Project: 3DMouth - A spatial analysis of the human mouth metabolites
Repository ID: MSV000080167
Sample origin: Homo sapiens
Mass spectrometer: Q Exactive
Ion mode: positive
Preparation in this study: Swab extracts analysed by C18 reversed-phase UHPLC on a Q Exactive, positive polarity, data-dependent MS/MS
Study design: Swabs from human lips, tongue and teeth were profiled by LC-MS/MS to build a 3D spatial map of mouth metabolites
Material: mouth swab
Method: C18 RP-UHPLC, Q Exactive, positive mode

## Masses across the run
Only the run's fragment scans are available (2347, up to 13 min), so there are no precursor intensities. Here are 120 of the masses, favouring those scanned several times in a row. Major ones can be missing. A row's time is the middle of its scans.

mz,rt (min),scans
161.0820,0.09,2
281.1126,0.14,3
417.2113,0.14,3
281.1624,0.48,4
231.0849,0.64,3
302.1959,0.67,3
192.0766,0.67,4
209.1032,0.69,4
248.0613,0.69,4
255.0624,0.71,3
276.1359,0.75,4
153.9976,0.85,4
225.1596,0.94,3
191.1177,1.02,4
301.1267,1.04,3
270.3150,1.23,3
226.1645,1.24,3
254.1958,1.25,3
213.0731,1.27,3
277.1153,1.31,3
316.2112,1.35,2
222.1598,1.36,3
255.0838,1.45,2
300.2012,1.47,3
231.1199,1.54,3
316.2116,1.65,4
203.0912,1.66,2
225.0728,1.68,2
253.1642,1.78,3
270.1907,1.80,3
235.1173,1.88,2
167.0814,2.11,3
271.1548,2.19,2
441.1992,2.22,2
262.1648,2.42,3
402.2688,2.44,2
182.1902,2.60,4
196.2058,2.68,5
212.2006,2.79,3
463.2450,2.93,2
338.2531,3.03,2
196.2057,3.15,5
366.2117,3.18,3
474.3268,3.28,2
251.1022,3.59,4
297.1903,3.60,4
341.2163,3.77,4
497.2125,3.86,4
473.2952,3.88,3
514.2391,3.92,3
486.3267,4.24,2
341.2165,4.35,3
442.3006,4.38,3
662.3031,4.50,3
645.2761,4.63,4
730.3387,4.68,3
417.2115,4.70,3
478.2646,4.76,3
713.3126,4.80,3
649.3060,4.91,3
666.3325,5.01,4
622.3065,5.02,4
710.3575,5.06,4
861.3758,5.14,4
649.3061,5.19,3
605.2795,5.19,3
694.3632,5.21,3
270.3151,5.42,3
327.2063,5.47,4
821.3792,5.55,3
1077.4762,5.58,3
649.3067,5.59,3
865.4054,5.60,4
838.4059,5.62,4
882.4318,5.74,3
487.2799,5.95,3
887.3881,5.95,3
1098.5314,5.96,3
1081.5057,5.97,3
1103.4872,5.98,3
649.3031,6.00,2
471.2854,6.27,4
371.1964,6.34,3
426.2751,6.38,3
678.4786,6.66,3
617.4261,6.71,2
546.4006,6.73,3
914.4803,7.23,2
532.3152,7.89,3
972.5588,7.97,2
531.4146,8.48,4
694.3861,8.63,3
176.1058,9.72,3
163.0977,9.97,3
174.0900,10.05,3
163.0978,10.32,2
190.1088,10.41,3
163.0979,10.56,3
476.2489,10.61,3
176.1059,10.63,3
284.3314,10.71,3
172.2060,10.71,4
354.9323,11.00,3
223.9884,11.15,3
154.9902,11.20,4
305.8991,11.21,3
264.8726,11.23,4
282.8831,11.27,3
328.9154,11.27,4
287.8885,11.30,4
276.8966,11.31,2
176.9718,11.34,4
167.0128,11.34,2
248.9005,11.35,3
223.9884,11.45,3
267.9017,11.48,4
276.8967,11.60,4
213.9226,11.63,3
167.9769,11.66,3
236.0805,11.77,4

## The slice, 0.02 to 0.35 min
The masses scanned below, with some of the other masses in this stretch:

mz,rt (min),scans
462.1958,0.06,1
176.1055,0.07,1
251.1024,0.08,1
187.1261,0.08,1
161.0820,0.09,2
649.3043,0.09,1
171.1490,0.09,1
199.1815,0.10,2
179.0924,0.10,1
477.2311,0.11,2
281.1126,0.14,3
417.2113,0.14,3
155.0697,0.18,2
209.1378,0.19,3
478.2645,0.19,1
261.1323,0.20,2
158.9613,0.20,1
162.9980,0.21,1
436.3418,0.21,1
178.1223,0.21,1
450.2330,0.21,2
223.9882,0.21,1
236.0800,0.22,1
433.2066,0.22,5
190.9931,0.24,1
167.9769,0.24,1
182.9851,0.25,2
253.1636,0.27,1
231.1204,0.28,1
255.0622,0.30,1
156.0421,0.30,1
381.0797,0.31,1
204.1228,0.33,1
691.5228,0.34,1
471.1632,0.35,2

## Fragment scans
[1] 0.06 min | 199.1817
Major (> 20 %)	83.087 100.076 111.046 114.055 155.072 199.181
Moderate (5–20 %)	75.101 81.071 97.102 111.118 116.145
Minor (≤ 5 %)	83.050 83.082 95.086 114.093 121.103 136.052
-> Likely formula C11H22N2O ([M+H]+, ion C11H23N2O+).
Fragment ions: 199.181 precursor; 121.103 C9H13+; 116.145 C7H18N+ (loss of C4H5NO); 114.093 C6H12NO+ (loss of C5H11N); 111.118 C8H15+ (loss of C3H8N2O); 100.076 C5H10NO+ (loss of C6H13N); 97.102 C7H13+; 95.086 C7H11+; 83.087 C6H11+; 83.050 C5H7O+; 81.071 C6H9+

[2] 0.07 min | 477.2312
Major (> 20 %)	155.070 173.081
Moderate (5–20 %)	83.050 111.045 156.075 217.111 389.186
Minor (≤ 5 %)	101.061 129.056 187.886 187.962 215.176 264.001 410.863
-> Likely formula C22H36O11 ([M+H]+, ion C22H37O11+).
Fragment ions: 389.186 C18H29O9+ (loss of C4H8O2); 173.081 C8H13O4+; 111.045 C6H7O2+; 101.061 C5H9O2+; 83.050 C5H7O+
Structure candidates for C22H36O11 [M+H]+, most likely first: O=C1CCCCC(=O)OCCOCCOC(=O)CCCCC(=O)OCCOCCOCCO1 (in silico): 20%; none of these: 80%

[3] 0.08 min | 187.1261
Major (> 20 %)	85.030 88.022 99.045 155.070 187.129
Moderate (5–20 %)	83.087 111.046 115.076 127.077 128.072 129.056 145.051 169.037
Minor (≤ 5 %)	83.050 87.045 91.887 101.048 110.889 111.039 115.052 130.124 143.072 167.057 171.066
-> Reads as inorganic or metal-containing ion. This scan alone may not settle the call.

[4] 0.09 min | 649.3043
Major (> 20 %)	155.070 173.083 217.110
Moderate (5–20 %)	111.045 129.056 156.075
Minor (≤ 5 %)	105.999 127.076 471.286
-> Tentative composition C30H49O15+.
Fragment ions: 471.286 C21H43O11+; 217.110 C10H17O5+; 173.083 C8H13O4+; 129.056 C6H9O3+; 127.076 C7H11O2+; 111.045 C6H7O2+
Structure candidates for C30H48O15 [M+H]+, most likely first: O=C1CCCCC(=O)OCCOCCOC(=O)CCCCC(=O)OCCOCCOC(=O)CCCCC(=O)OCCOCCO1 (in silico): 22%; none of these: 78%

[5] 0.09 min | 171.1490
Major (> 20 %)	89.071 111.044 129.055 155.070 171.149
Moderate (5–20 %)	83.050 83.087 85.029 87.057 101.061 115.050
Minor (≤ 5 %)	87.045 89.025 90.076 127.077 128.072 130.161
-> Tentative composition C9H19N2O+.
Fragment ions: 171.149 precursor; 89.071 C3H9N2O+ (loss of C6H10); 87.057 C3H7N2O+ (loss of C6H12); 83.087 C6H11+ (loss of C3H8N2O); 83.050 C5H7O+ (loss of C4H12N2)
Structure candidates for C9H18N2O [M+H]+, most likely first: 2-amino-N-cyclohexylpropanamide, CC(N)C(=O)NC1CCCCC1: 8%; 3-Cyclohexyl-1,1-dimethylurea, CN(C)C(=O)NC1CCCCC1: 6%; none of these: 86%

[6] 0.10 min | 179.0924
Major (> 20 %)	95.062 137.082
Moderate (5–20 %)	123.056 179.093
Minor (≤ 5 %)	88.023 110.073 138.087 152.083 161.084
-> Likely formula C8H10N4O ([M+H]+, ion C8H11N4O+).
Fragment ions: 179.093 precursor; 137.082 C6H9N4+ (loss of C2H2O); 123.056 C6H7N2O+ (loss of C2H4N2); 95.062 C5H7N2+ (loss of C3H4N2O)

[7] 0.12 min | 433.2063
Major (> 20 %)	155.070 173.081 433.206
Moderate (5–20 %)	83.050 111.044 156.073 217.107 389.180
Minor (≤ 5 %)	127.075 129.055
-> [M+H]+ of C20H32O10; best candidate, uncertain: 1,4,7,14,17,20-hexaoxacyclohexacosane-8,13,21,26-tetrone, O=C1CCCCC(=O)OCCOCCOC(=O)CCCCC(=O)OCCOCCO1.
Fragment ions: 433.206 precursor; 389.180 C18H29O9+ (loss of C2H4O); 217.107 C10H17O5+; 173.081 C8H13O4+; 129.055 C6H9O3+; 127.075 C7H11O2+; 111.044 C6H7O2+; 83.050 C5H7O+
Structure candidates for C20H32O10 [M+H]+, most likely first: 1,4,7,14,17,20-hexaoxacyclohexacosane-8,13,21,26-tetrone, O=C1CCCCC(=O)OCCOCCOC(=O)CCCCC(=O)OCCOCCO1: 67%; none of these: 33%

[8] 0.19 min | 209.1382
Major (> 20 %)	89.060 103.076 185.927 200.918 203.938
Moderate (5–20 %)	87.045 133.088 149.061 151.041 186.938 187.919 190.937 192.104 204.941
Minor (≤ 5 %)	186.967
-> The ion is C9H21O5+. Much of the strong signal is not assigned to this ion.

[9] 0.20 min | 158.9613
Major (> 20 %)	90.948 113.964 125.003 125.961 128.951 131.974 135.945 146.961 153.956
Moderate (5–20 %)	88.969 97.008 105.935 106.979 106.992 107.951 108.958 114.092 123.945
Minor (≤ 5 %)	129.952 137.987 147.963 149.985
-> Reads as inorganic or metal-containing ion.

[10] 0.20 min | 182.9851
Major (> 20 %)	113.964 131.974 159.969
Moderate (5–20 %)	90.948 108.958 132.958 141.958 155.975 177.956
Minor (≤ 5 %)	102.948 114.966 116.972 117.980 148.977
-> Reads as inorganic or metal-containing ion.

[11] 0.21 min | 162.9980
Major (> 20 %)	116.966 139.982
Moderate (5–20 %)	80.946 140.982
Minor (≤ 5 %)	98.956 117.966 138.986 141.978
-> Reads as inorganic or metal-containing ion.

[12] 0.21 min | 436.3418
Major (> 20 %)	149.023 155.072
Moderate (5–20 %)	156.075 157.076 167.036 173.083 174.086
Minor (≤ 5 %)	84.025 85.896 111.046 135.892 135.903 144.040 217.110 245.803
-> Likely formula C26H42O4 ([M+NH4]+, ion C26H46NO4+). Likely class: Benzene and substituted derivatives. This scan alone may not settle the call.
Fragment ions: 173.083 C8H13O4+; 167.036 C8H7O4+; 149.023 C8H5O3+; 111.046 C6H7O2+
Structure candidates for C26H42O4 [M+NH4]+, most likely first: Dinonyl phthalate, CCCCCCCCCOC(=O)c1ccccc1C(=O)OCCCCCCCCC: 7%; dinonan-2-yl benzene-1,3-dicarboxylate, CCCCCCCC(C)OC(=O)c1cccc(C(=O)OC(C)CCCCCCC)c1: 3%; none of these: 90%

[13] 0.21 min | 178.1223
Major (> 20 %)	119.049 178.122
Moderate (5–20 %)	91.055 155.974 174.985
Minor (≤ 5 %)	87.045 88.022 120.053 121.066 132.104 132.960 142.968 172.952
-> The ion is C11H16NO+. This scan alone may not settle the call.
Fragment ions: 178.122 precursor; 121.066 C8H9O+ (loss of C3H7N); 119.049 C8H7O+ (loss of C3H9N); 91.055 C7H7+ (loss of C4H9NO)

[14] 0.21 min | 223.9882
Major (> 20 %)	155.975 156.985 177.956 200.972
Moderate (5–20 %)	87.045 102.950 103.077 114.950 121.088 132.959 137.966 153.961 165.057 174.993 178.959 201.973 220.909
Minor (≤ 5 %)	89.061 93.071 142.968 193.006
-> Reads as inorganic or metal-containing ion.

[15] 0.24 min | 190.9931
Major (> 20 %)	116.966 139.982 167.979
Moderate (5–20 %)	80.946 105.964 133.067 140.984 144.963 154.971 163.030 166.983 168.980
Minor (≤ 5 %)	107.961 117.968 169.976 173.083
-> Reads as inorganic or metal-containing ion.

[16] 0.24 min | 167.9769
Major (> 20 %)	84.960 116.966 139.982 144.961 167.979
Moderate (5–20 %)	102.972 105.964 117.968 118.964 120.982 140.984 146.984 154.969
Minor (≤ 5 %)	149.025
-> Reads as inorganic or metal-containing ion.

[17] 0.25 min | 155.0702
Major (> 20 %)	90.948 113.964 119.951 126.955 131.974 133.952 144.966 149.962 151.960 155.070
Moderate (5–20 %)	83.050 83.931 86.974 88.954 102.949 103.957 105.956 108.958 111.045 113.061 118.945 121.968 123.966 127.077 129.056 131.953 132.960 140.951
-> Reads as inorganic or metal-containing ion. Possibly formed in the source.

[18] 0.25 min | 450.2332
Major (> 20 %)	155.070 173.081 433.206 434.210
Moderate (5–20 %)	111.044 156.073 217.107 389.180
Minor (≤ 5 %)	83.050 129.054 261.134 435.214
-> Likely 1,4,7,14,17,20-hexaoxacyclohexacosane-8,13,21,26-tetrone, O=C1CCCCC(=O)OCCOCCOC(=O)CCCCC(=O)OCCOCCO1 (C20H32O10, [M+NH4]+). Likely class: Carboxylic acids and derivatives.
Fragment ions: 433.206 C20H33O10+ (loss of NH3); 389.180 C18H29O9+ (loss of C2H7NO); 217.107 C10H17O5+; 173.081 C8H13O4+; 111.044 C6H7O2+; 83.050 C5H7O+
Structure candidates for C20H32O10 [M+NH4]+, most likely first: 1,4,7,14,17,20-hexaoxacyclohexacosane-8,13,21,26-tetrone, O=C1CCCCC(=O)OCCOCCOC(=O)CCCCC(=O)OCCOCCO1: 74%; none of these: 26%

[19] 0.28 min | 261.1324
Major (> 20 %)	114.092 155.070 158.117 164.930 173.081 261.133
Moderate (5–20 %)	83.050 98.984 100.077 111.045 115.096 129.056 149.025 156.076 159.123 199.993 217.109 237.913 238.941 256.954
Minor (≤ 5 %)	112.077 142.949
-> Tentative composition C12H21O6+. This scan alone may not settle the call.

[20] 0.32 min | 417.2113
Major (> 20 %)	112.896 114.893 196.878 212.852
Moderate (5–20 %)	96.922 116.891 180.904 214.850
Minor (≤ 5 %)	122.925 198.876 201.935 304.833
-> Tentative composition C20H33O9+. This scan alone may not settle the call. Much of the strong signal is not assigned to this ion.

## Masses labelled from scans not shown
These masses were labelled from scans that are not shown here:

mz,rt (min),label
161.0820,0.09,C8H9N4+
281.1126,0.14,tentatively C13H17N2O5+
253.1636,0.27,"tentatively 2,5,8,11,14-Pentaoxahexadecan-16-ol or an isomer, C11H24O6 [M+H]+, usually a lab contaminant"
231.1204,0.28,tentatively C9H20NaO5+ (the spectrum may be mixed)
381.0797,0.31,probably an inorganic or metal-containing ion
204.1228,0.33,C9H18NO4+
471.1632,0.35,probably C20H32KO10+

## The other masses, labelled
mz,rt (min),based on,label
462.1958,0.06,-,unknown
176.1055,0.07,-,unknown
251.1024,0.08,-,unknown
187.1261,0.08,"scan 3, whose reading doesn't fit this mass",unknown
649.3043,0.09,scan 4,tentatively C30H49O15+
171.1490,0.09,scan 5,tentatively C9H19N2O+
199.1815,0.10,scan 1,probably C11H22N2O [M+H]+
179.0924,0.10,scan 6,probably C8H10N4O [M+H]+
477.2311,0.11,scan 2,probably C22H36O11 [M+H]+
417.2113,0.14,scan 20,tentatively C20H33O9+ (the spectrum may be mixed)
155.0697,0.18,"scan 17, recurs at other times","probably an inorganic or metal-containing ion (perhaps background, or a peak's tail)"
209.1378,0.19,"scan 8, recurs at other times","probably C9H21O5+ (the spectrum may be mixed) (perhaps background, or a peak's tail)"
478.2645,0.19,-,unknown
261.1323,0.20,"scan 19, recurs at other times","tentatively C12H21O6+ (perhaps background, or a peak's tail)"
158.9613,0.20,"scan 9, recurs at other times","probably an inorganic or metal-containing ion (perhaps background, or a peak's tail)"
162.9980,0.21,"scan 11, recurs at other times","probably an inorganic or metal-containing ion (perhaps background, or a peak's tail)"
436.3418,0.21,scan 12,probably C26H42O4 [M+NH4]+
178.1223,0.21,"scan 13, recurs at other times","probably C11H16NO+ (perhaps background, or a peak's tail)"
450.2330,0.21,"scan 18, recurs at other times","likely 1,4,7,14,17,20-hexaoxacyclohexacosane-8,13,21,26-tetrone, C20H32O10 [M+NH4]+, usually a lab contaminant (perhaps background, or a peak's tail)"
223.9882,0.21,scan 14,probably an inorganic or metal-containing ion
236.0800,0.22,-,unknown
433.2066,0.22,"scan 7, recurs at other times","tentatively 1,4,7,14,17,20-hexaoxacyclohexacosane-8,13,21,26-tetrone, C20H32O10 [M+H]+, usually a lab contaminant (perhaps background, or a peak's tail)"
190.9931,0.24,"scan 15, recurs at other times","probably an inorganic or metal-containing ion (perhaps background, or a peak's tail)"
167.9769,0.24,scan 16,probably an inorganic or metal-containing ion
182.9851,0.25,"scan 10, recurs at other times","probably an inorganic or metal-containing ion (perhaps background, or a peak's tail)"
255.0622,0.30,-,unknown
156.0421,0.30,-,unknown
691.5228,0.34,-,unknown